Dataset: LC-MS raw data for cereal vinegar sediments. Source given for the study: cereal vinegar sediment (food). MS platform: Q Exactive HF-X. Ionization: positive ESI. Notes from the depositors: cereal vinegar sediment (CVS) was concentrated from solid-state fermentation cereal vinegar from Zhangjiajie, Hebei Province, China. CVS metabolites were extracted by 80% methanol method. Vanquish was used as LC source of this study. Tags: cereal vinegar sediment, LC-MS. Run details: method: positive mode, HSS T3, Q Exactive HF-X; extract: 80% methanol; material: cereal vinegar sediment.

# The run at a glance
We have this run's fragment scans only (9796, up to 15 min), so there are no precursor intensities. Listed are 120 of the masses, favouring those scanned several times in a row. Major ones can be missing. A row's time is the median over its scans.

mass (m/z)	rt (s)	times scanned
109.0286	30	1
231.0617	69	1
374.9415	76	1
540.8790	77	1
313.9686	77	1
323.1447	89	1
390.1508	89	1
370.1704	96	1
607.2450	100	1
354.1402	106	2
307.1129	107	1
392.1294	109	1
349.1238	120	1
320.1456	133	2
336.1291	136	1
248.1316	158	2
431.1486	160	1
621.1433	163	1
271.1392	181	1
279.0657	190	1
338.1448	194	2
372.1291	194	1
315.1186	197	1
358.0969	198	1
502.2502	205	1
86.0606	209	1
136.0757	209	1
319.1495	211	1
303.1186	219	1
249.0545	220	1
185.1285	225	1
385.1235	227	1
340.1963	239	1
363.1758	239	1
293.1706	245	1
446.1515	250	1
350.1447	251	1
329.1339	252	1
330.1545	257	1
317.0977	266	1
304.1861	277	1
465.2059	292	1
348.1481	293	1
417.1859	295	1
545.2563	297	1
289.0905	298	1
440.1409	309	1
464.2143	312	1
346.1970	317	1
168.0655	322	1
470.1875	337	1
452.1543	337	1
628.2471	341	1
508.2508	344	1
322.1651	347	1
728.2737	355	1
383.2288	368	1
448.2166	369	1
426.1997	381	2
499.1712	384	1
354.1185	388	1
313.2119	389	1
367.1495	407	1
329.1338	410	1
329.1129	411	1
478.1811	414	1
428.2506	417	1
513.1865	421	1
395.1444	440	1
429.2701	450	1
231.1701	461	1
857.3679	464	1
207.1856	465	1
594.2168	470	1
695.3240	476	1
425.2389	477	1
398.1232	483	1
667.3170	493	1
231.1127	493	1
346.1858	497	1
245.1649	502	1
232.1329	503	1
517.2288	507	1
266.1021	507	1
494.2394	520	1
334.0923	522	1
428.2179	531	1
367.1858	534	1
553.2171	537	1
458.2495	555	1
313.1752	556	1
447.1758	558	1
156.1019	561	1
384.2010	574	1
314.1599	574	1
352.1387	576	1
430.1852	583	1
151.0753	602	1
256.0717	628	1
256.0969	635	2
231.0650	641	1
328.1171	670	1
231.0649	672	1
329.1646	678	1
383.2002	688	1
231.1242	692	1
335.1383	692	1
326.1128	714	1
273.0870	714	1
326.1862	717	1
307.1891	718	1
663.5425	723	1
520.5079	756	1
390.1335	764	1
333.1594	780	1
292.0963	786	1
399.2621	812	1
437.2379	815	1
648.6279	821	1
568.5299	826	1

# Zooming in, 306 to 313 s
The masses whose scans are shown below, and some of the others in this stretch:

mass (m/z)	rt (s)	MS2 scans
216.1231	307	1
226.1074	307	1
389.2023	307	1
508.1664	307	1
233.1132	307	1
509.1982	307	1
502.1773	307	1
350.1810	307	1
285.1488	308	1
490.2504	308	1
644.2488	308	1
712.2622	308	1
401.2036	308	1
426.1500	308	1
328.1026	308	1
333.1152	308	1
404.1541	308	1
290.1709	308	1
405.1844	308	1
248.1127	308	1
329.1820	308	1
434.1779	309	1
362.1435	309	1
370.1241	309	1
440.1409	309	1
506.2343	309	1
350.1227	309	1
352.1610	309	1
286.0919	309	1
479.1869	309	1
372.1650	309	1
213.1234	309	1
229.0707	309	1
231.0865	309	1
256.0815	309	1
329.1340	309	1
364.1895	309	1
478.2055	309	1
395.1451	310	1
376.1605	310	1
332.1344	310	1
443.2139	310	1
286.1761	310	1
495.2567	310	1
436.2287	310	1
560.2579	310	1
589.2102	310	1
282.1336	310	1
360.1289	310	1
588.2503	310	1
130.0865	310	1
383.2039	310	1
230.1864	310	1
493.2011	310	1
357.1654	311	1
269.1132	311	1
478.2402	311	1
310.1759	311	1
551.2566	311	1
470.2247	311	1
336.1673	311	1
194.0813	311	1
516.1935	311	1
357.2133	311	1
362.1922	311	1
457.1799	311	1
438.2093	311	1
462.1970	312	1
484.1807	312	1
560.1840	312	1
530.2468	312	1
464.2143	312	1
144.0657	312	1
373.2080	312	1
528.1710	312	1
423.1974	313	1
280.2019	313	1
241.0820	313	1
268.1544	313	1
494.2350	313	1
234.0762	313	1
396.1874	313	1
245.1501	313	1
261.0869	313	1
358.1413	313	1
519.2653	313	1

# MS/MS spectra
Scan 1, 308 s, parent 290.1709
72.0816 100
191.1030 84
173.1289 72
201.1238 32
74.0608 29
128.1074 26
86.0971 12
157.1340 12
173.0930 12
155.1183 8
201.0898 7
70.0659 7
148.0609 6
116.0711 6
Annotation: Tentatively Val-Thr-Ala, CC(NC(=O)C(NC(=O)C(N)C(C)C)C(C)O)C(=O)O or a related isomer (C12H23N3O5, [M+H]+).
Ranked candidates for C12H23N3O5 [M+H]+: Val-Thr-Ala, CC(NC(=O)C(NC(=O)C(N)C(C)C)C(C)O)C(=O)O 0.41; something else 0.59
Peak assignments: 70.0659: C4H8N+; 72.0816: C4H10N+; 74.0608: C3H8NO+; 86.0971: C5H12N+; 116.0711: C5H10NO2+; 128.1074: C7H14NO+; 148.0609: C5H10NO4+; 155.1183: C8H15N2O+; 157.1340: C8H17N2O+; 173.0930: C7H13N2O3+; 173.1289: C8H17N2O2+; 191.1030: C7H15N2O4+ (loss of C5H9NO); 201.1238: C9H17N2O3+ (loss of C3H7NO2)

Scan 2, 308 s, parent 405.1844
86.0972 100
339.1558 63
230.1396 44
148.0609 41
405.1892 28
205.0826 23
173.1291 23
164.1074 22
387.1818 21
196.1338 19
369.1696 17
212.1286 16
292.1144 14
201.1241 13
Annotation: Best ion formula, uncertain: C16H26N6NaO5+. Another ion of the same compound would help confirm this.
Peak assignments: 86.0972: C5H12N+; 164.1074: C10H14NO+; 173.1291: C8H17N2O2+; 196.1338: C11H18NO2+; 201.1241: C9H17N2O3+; 212.1286: C11H18NO3+; 292.1144: C11H17N4NaO4+•; 405.1892: C16H26N6NaO5+ precursor

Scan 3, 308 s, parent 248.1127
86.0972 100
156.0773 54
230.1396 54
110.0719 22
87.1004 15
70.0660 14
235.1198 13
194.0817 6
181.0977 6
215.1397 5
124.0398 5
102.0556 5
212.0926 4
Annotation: Composition C10H18NO6+; not identified further. Another ion of the same compound would help confirm this.

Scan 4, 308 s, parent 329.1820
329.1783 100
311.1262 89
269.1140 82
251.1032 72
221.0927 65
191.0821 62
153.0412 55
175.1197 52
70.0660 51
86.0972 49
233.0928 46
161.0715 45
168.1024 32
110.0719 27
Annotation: By mass alone: 110.0719 C5H8N3+, 86.0972 C5H12N+, 70.0660 C4H8N+.

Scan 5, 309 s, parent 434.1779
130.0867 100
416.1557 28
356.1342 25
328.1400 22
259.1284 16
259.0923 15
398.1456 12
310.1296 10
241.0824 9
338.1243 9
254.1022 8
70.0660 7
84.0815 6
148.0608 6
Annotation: By mass alone: 130.0867 C6H12NO2+, 84.0815 C5H10N+, 70.0660 C4H8N+.

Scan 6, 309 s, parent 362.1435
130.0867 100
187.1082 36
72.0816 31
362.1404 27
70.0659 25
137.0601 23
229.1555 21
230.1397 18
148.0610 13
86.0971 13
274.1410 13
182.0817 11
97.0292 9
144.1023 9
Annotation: Best ion formula, uncertain: C15H24NO9+. Another ion of the same compound would help confirm this.
Peak assignments: 70.0659: C4H8N+; 72.0816: C4H10N+; 86.0971: C5H12N+; 97.0292: C5H5O2+; 130.0867: C6H12NO2+; 137.0601: C8H9O2+; 144.1023: C7H14NO2+; 148.0610: C5H10NO4+; 182.0817: C9H12NO3+; 230.1397: C11H20NO4+

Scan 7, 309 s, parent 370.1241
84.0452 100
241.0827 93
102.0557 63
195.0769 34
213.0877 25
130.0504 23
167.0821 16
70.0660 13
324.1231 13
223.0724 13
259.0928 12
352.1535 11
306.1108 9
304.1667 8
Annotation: Composition C15H20N3O8+; not identified further.
Peak assignments: 70.0660: C4H8N+; 84.0452: C4H6NO+; 102.0557: C4H8NO2+; 130.0504: C5H8NO3+; 167.0821: C8H11N2O2+; 195.0769: C9H11N2O3+; 213.0877: C9H13N2O4+; 223.0724: C10H11N2O4+; 241.0827: C10H13N2O5+; 259.0928: C10H15N2O6+; 306.1108: C14H16N3O5+ (loss of CH2O2 + H2O)

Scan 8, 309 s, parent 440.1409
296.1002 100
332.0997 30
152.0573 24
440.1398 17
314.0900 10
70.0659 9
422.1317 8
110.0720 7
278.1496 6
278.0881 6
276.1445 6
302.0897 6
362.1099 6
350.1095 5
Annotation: Best ion formula, uncertain: C17H22N5O9+.
Peak assignments: 70.0659: C4H8N+; 110.0720: C5H8N3+; 152.0573: C5H6N5O+; 278.0881: C10H16NO8+; 296.1002: C11H14N5O5+; 302.0897: C13H12N5O4+; 314.0900: C14H12N5O4+; 362.1099: C15H16N5O6+ (loss of C2H6O3); 422.1317: C17H20N5O8+ (loss of H2O); 440.1398: C17H22N5O9+ precursor

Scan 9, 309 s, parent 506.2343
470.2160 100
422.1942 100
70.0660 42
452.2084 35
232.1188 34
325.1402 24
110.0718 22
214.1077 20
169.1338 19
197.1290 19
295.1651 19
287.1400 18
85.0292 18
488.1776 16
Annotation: Mass differences fit 2 H2O to 470.2160. By mass alone: 110.0718 C5H8N3+, 85.0292 C4H5O2+, 70.0660 C4H8N+.

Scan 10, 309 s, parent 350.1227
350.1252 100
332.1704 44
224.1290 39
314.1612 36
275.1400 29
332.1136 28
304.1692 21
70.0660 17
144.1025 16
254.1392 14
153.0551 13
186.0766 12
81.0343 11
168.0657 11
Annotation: Mass differences fit H2O to 332.1136. By mass alone: 153.0551 C8H9O3+, 144.1025 C7H14NO2+, 81.0343 C5H5O+, 70.0660 C4H8N+.

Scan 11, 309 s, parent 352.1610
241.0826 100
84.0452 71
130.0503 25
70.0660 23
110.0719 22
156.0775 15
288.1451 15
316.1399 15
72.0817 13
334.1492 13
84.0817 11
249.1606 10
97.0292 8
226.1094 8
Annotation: Candidate ion formulas, none certain: C15H22N5O5+, score 0.77. If right, neutral C15H21N5O5, [M+H]+. Under C15H22N5O5+: peaks explained: 249.1606 C14H21N2O2+, 241.0826 C10H13N2O5+, 226.1094 C12H12N5+, 156.0775 C6H10N3O2+, 130.0503 C5H8NO3+, 110.0719 C5H8N3+, 97.0292 C5H5O2+, 84.0817 C5H10N+, 84.0452 C4H6NO+, 72.0817 C4H10N+, 70.0660 C4H8N+.

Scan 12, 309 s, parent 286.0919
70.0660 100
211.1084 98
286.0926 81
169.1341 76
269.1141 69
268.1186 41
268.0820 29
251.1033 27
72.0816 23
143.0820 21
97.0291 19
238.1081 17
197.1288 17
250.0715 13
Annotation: Mass differences fit H2O to 268.0820, 2 H2O to 250.0715. By mass alone: 143.0820 C6H11N2O2+, 97.0291 C5H5O2+, 72.0816 C4H10N+, 70.0660 C4H8N+.

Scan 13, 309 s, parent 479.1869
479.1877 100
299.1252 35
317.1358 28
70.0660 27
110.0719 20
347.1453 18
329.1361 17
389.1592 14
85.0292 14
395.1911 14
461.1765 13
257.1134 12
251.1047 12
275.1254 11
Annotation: Best ion formula, uncertain: C19H31N2O12+.
Peak assignments: 70.0660: C4H8N+; 85.0292: C4H5O2+; 251.1047: C12H15N2O4+; 257.1134: C11H17N2O5+; 275.1254: C11H19N2O6+; 299.1252: C13H19N2O6+; 317.1358: C13H21N2O7+; 329.1361: C14H21N2O7+; 347.1453: C14H23N2O8+; 479.1877: C19H31N2O12+ precursor

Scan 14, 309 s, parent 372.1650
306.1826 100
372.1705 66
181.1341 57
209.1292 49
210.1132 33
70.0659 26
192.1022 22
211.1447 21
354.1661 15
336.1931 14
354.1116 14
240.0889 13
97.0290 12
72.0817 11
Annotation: Mass differences fit C6H10O5 to 210.1132, C6H12O6 to 192.1022. By mass alone: 97.0290 C5H5O2+, 72.0817 C4H10N+, 70.0659 C4H8N+.

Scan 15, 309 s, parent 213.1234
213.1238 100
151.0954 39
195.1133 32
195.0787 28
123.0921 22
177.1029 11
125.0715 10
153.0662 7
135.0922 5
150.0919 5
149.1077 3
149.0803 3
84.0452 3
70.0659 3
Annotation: Composition C10H17N2O3+; not identified further. Possibly formed in the source.
Peak assignments: 70.0659: C4H8N+; 84.0452: C4H6NO+; 123.0921: C7H11N2+ (loss of C3H6O3); 125.0715: C6H9N2O+ (loss of C4H8O2); 135.0922: C8H11N2+ (loss of C2H6O3); 149.1077: C9H13N2+ (loss of CH2O2 + H2O); 150.0919: C9H12NO+ (loss of CH5NO2); 153.0662: C7H9N2O2+ (loss of C3H8O); 177.1029: C10H13N2O+ (loss of 2 H2O); 195.1133: C10H15N2O2+ (loss of H2O); 213.1238: C10H17N2O3+ precursor

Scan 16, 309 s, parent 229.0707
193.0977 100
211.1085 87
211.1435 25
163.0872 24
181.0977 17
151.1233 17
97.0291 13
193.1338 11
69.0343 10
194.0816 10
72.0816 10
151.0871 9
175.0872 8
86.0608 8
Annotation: Ion C10H14ClN2O2+, likely [M+H]+ of C10H13ClN2O2; structure open.
Peak assignments: 69.0343: C4H5O+; 72.0816: C4H10N+; 86.0608: C4H8NO+; 97.0291: C5H5O2+; 151.0871: C8H11N2O+ (loss of C2H3ClO); 163.0872: C9H11N2O+ (loss of CH3ClO); 175.0872: C10H11N2O+; 181.0977: C9H13N2O2+ (loss of CHCl); 193.0977: C10H13N2O2+ (loss of HCl)

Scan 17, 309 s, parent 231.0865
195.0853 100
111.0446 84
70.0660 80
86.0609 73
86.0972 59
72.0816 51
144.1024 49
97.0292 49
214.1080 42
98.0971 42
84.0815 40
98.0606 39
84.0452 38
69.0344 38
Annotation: Mass differences fit C6H10O5 to 69.0344. By mass alone: 111.0446 C6H7O2+, 98.0606 C5H8NO+, 97.0292 C5H5O2+, 86.0609 C4H8NO+, 84.0815 C5H10N+, 84.0452 C4H6NO+, 72.0816 C4H10N+, 70.0660 C4H8N+, 69.0344 C4H5O+.

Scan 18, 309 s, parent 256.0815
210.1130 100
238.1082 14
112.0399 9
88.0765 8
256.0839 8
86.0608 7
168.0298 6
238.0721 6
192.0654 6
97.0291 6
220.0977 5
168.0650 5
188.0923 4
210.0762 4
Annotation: Composition C11H14NO6+; not identified further. Much of the strong signal is not assigned to this ion.

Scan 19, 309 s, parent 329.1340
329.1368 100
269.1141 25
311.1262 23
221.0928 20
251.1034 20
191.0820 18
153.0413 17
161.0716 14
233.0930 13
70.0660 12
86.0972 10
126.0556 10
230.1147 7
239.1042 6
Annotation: Best ion formula, uncertain: C14H21N2O7+.
Peak assignments: 70.0660: C4H8N+; 86.0972: C5H12N+; 126.0556: C6H8NO2+; 161.0716: C9H9N2O+; 191.0820: C10H11N2O2+; 221.0928: C11H13N2O3+; 233.0930: C12H13N2O3+; 239.1042: C11H15N2O4+ (loss of C3H6O3); 251.1034: C12H15N2O4+ (loss of C2H6O3); 269.1141: C12H17N2O5+ (loss of C2H4O2); 311.1262: C14H19N2O6+ (loss of H2O); 329.1368: C14H21N2O7+ precursor

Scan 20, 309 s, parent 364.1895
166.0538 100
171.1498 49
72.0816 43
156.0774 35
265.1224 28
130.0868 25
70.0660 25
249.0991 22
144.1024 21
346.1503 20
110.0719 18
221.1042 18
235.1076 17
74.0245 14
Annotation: Best ion formula, uncertain: C15H28N3O7+. What was isolated is the M+2 isotope of that ion.

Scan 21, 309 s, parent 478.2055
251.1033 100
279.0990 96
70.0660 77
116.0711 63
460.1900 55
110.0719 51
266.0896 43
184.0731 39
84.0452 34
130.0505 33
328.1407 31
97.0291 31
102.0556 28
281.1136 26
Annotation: By mass alone: 130.0505 C5H8NO3+, 116.0711 C5H10NO2+, 110.0719 C5H8N3+, 102.0556 C4H8NO2+, 97.0291 C5H5O2+, 84.0452 C4H6NO+, 70.0660 C4H8N+.

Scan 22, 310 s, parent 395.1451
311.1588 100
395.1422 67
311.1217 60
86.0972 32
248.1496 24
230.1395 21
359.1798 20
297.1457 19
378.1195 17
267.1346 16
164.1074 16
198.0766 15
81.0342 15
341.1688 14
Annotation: Mass differences fit NH3 to 378.1195. By mass alone: 164.1074 C10H14NO+, 86.0972 C5H12N+, 81.0342 C5H5O+.

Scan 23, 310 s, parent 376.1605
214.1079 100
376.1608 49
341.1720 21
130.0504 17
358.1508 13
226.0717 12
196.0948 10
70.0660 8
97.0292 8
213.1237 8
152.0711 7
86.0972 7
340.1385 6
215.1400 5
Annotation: Composition C16H26NO9+; not identified further.
Peak assignments: 70.0660: C4H8N+; 86.0972: C5H12N+; 97.0292: C5H5O2+; 130.0504: C5H8NO3+; 152.0711: C8H10NO2+; 214.1079: C10H16NO4+; 226.0717: C10H12NO5+; 358.1508: C16H24NO8+ (loss of H2O); 376.1608: C16H26NO9+ precursor

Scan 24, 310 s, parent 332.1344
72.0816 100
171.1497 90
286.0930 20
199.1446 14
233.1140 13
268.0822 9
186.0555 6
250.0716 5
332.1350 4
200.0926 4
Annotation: Mass differences fit C2H6O to 286.0930. By mass alone: 72.0816 C4H10N+.

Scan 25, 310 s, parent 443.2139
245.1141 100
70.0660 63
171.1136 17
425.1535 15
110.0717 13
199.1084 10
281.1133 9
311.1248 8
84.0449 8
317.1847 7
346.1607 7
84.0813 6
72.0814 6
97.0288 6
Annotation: Ion C19H31N4O8+, likely [M+H]+ of C19H30N4O8; structure open. Likely class: Polypeptides.
Peak assignments: 70.0660: C4H8N+; 72.0814: C4H10N+; 84.0449: C4H6NO+; 84.0813: C5H10N+; 97.0288: C5H5O2+; 110.0717: C5H8N3+; 171.1136: C8H15N2O2+; 199.1084: C9H15N2O3+; 245.1141: C10H17N2O5+; 311.1248: C14H19N2O6+

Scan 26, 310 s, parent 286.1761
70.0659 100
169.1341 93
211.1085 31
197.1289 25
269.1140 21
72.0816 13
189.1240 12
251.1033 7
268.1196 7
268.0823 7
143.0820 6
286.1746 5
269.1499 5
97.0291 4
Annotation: Tentatively Pro-Val-Ala, CC(NC(=O)C(NC(=O)C1CCCN1)C(C)C)C(=O)O or a related isomer (C13H23N3O4, [M+H]+). Likely class: Carboxylic acids and derivatives.
Ranked candidates for C13H23N3O4 [M+H]+: Pro-Val-Ala, CC(NC(=O)C(NC(=O)C1CCCN1)C(C)C)C(=O)O 0.16; something else 0.84
Peak assignments: 70.0659: C4H8N+; 72.0816: C4H10N+; 97.0291: C5H5O2+; 143.0820: C6H11N2O2+; 169.1341: C9H17N2O+; 189.1240: C8H17N2O3+ (loss of C5H7NO); 197.1289: C10H17N2O2+ (loss of C3H7NO2); 211.1085: C10H15N2O3+ (loss of C3H9NO); 269.1499: C13H21N2O4+ (loss of NH3); 286.1746: C13H24N3O4+ precursor

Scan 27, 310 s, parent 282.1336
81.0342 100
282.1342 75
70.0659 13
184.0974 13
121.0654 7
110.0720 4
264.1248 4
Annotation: Best ion formula, uncertain: C14H20NO5+.
Peak assignments: 70.0659: C4H8N+; 81.0342: C5H5O+; 121.0654: C8H9O+; 184.0974: C9H14NO3+ (loss of C5H6O2); 264.1248: C14H18NO4+ (loss of H2O); 282.1342: C14H20NO5+ precursor

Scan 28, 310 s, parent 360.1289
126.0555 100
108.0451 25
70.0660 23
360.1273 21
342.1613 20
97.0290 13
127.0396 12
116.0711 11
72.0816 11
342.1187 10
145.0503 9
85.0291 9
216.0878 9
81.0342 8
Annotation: Ion C15H22NO9+, likely [M+H]+ of C15H21NO9; structure open.
Peak assignments: 70.0660: C4H8N+; 72.0816: C4H10N+; 81.0342: C5H5O+; 85.0291: C4H5O2+; 97.0290: C5H5O2+; 108.0451: C6H6NO+; 116.0711: C5H10NO2+; 126.0555: C6H8NO2+; 127.0396: C6H7O3+; 145.0503: C6H9O4+; 216.0878: C9H14NO5+; 342.1187: C15H20NO8+ (loss of H2O); 360.1273: C15H22NO9+ precursor

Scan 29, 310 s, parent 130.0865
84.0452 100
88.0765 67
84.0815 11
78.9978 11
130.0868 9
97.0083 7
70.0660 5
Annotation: Composition C6H12NO2+; not identified further.
Peak assignments: 70.0660: C4H8N+ (loss of C2H4O2); 84.0452: C4H6NO+ (loss of C2H6O); 84.0815: C5H10N+ (loss of CH2O2); 88.0765: C4H10NO+ (loss of C2H2O); 130.0868: C6H12NO2+ precursor

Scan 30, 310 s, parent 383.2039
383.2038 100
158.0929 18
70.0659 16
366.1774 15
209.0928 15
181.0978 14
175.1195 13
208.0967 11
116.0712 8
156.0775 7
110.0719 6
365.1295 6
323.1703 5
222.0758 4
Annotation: Ion C16H27N6O5+, likely [M+H]+ of C16H26N6O5; structure open.
Peak assignments: 70.0659: C4H8N+; 110.0719: C5H8N3+; 116.0712: C5H10NO2+; 156.0775: C6H10N3O2+; 158.0929: C6H12N3O2+; 175.1195: C6H15N4O2+; 181.0978: C9H13N2O2+; 208.0967: C9H12N4O2+•; 209.0928: C10H13N2O3+; 222.0758: C9H10N4O3+•; 366.1774: C16H24N5O5+ (loss of NH3); 383.2038: C16H27N6O5+ precursor

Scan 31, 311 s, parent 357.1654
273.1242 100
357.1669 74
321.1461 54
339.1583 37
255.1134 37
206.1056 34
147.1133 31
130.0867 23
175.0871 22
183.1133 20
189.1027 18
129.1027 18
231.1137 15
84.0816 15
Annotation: Composition C16H25N2O7+; not identified further.
Peak assignments: 84.0816: C5H10N+; 129.1027: C6H13N2O+; 130.0867: C6H12NO2+; 147.1133: C6H15N2O2+; 175.0871: C10H11N2O+; 183.1133: C9H15N2O2+; 189.1027: C11H13N2O+; 206.1056: C11H14N2O2+•; 231.1137: C13H15N2O2+; 255.1134: C15H15N2O2+; 273.1242: C15H17N2O3+; 321.1461: C16H21N2O5+ (loss of 2 H2O); 357.1669: C16H25N2O7+ precursor

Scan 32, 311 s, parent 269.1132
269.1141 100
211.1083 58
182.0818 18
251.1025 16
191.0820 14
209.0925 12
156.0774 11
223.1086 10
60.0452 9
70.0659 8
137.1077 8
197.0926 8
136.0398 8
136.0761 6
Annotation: Composition C12H17N2O5+; not identified further. Likely class: Carboxylic acids and derivatives.
Peak assignments: 60.0452: C2H6NO+; 70.0659: C4H8N+; 136.0398: C7H6NO2+; 136.0761: C8H10NO+; 137.1077: C8H13N2+; 182.0818: C9H12NO3+ (loss of C3H5NO2); 191.0820: C10H11N2O2+ (loss of C2H6O3); 197.0926: C9H13N2O3+ (loss of C3H4O2); 209.0925: C10H13N2O3+ (loss of C2H4O2); 211.1083: C10H15N2O3+ (loss of C2H2O2); 223.1086: C11H15N2O3+ (loss of CH2O2); 269.1141: C12H17N2O5+ precursor

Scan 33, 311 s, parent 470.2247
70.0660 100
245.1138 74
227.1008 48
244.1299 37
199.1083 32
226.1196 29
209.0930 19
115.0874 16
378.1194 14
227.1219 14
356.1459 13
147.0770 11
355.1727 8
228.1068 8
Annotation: Ion C20H32N5O8+, likely [M+H]+ of C20H31N5O8; structure open. Likely class: Polypeptides.
Peak assignments: 70.0660: C4H8N+; 115.0874: C5H11N2O+; 147.0770: C5H11N2O3+; 199.1083: C9H15N2O3+; 209.0930: C10H13N2O3+; 226.1196: C10H16N3O3+; 244.1299: C10H18N3O4+; 245.1138: C10H17N2O5+; 356.1459: C15H22N3O7+

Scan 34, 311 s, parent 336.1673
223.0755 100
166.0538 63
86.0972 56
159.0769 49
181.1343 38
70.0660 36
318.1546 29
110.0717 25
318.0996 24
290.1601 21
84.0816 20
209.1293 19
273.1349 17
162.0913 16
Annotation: By mass alone: 159.0769 C6H11N2O3+, 110.0717 C5H8N3+, 86.0972 C5H12N+, 84.0816 C5H10N+, 70.0660 C4H8N+. Candidate ion formulas, none certain: C15H22N5O4+, score 0.49.

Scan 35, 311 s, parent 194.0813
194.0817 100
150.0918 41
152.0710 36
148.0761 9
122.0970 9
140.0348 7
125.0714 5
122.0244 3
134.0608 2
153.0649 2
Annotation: Composition C10H12NO3+; not identified further.
Peak assignments: 122.0244: C6H4NO2+ (loss of C4H8O); 122.0970: C8H12N+ (loss of C2O3); 134.0608: C8H8NO+ (loss of C2H4O2); 140.0348: C6H6NO3+ (loss of C4H6); 148.0761: C9H10NO+ (loss of CH2O2); 150.0918: C9H12NO+ (loss of CO2); 152.0710: C8H10NO2+ (loss of C2H2O); 194.0817: C10H12NO3+ precursor

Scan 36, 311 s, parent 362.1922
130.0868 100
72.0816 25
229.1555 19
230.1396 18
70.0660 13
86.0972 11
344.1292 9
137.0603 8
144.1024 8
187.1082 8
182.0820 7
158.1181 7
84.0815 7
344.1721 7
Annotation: Best ion formula, uncertain: C15H28N3O7+.
Peak assignments: 70.0660: C4H8N+; 72.0816: C4H10N+; 84.0815: C5H10N+; 86.0972: C5H12N+; 130.0868: C6H12NO2+; 137.0603: C8H9O2+; 144.1024: C7H14NO2+; 158.1181: C8H16NO2+; 182.0820: C9H12NO3+; 187.1082: C8H15N2O3+; 229.1555: C11H21N2O3+; 230.1396: C11H20NO4+

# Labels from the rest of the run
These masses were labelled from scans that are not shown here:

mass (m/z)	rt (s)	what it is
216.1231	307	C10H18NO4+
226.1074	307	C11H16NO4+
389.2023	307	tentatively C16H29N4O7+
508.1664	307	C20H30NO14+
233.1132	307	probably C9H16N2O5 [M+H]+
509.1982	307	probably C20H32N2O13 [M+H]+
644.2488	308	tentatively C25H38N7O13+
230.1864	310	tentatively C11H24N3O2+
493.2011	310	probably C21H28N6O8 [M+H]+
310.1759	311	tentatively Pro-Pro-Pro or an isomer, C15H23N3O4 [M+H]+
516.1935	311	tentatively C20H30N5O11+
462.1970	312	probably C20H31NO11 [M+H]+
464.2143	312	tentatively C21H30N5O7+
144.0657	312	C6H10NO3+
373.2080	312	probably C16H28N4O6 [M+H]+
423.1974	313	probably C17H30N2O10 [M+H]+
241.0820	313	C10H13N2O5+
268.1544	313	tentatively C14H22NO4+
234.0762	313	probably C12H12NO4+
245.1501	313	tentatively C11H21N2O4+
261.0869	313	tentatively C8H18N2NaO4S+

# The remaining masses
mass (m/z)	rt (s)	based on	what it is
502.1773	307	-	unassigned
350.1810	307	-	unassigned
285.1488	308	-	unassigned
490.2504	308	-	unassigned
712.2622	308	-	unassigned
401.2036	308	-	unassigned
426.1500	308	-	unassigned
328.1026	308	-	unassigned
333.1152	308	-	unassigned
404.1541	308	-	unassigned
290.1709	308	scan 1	tentatively Val-Thr-Ala or an isomer, C12H23N3O5 [M+H]+
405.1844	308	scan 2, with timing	probably [M+Na]+ of the molecule that gives 383.2039 (C16H26N6O5)
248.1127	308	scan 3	probably C10H18NO6+
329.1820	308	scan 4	unassigned
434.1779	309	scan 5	unassigned
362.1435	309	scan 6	tentatively C15H24NO9+
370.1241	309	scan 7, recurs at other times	C15H20N3O8+ (perhaps background, or a peak's tail)
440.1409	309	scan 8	tentatively C17H22N5O9+
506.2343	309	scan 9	unassigned
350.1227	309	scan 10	unassigned
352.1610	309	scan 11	unassigned
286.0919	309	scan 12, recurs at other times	unassigned (perhaps background, or a peak's tail)
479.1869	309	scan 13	tentatively C19H31N2O12+
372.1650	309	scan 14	unassigned
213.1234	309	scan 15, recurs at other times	C10H17N2O3+ (perhaps background, or a peak's tail)
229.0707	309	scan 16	probably C10H13ClN2O2 [M+H]+
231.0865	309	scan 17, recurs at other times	unassigned (perhaps background, or a peak's tail)
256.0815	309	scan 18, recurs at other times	probably C11H14NO6+ (the spectrum may be mixed) (perhaps background, or a peak's tail)
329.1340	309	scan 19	tentatively C14H21N2O7+
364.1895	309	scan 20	perhaps an isotope peak of C15H28N3O7+
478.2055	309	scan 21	unassigned
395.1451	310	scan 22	unassigned
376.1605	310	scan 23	C16H26NO9+
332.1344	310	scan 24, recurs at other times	unassigned (perhaps background, or a peak's tail)
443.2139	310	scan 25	probably C19H30N4O8 [M+H]+
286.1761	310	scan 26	tentatively Pro-Val-Ala or an isomer, C13H23N3O4 [M+H]+
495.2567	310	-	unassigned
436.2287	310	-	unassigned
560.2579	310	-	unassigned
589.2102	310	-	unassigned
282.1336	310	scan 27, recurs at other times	tentatively C14H20NO5+ (perhaps background, or a peak's tail)
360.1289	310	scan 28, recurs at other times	probably C15H21NO9 [M+H]+ (perhaps background, or a peak's tail)
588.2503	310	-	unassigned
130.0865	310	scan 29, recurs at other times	C6H12NO2+ (perhaps background, or a peak's tail)
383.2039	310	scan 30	probably C16H26N6O5 [M+H]+
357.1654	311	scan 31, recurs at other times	C16H25N2O7+ (perhaps background, or a peak's tail)
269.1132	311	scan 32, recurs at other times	C12H17N2O5+ (perhaps background, or a peak's tail)
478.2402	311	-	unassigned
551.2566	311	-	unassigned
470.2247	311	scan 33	probably C20H31N5O8 [M+H]+
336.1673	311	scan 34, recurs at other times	unassigned (perhaps background, or a peak's tail)
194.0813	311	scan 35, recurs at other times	C10H12NO3+ (perhaps background, or a peak's tail)
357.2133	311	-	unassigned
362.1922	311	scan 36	tentatively C15H28N3O7+
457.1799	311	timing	probably [M+H-2H2O]+ of the molecule that gives 493.2011 (C21H28N6O8)
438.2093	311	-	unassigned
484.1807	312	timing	probably [M+Na]+ of the molecule that gives 462.1970 (C20H31NO11)
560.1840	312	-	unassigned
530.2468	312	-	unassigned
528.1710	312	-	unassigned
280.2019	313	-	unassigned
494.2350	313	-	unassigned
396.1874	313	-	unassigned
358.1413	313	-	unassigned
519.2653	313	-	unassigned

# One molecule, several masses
- At 310 s, 2 masses probably come from one molecule, C16H26N6O5: 383.2039 [M+H]+ and 405.1844 [M+Na]+.
- At 310 s, 2 masses probably come from one molecule, C21H28N6O8: 493.2011 [M+H]+ and 457.1799 [M+H-2H2O]+.
- At 312 s, 2 masses probably come from one molecule, C20H31NO11: 462.1970 [M+H]+ and 484.1807 [M+Na]+.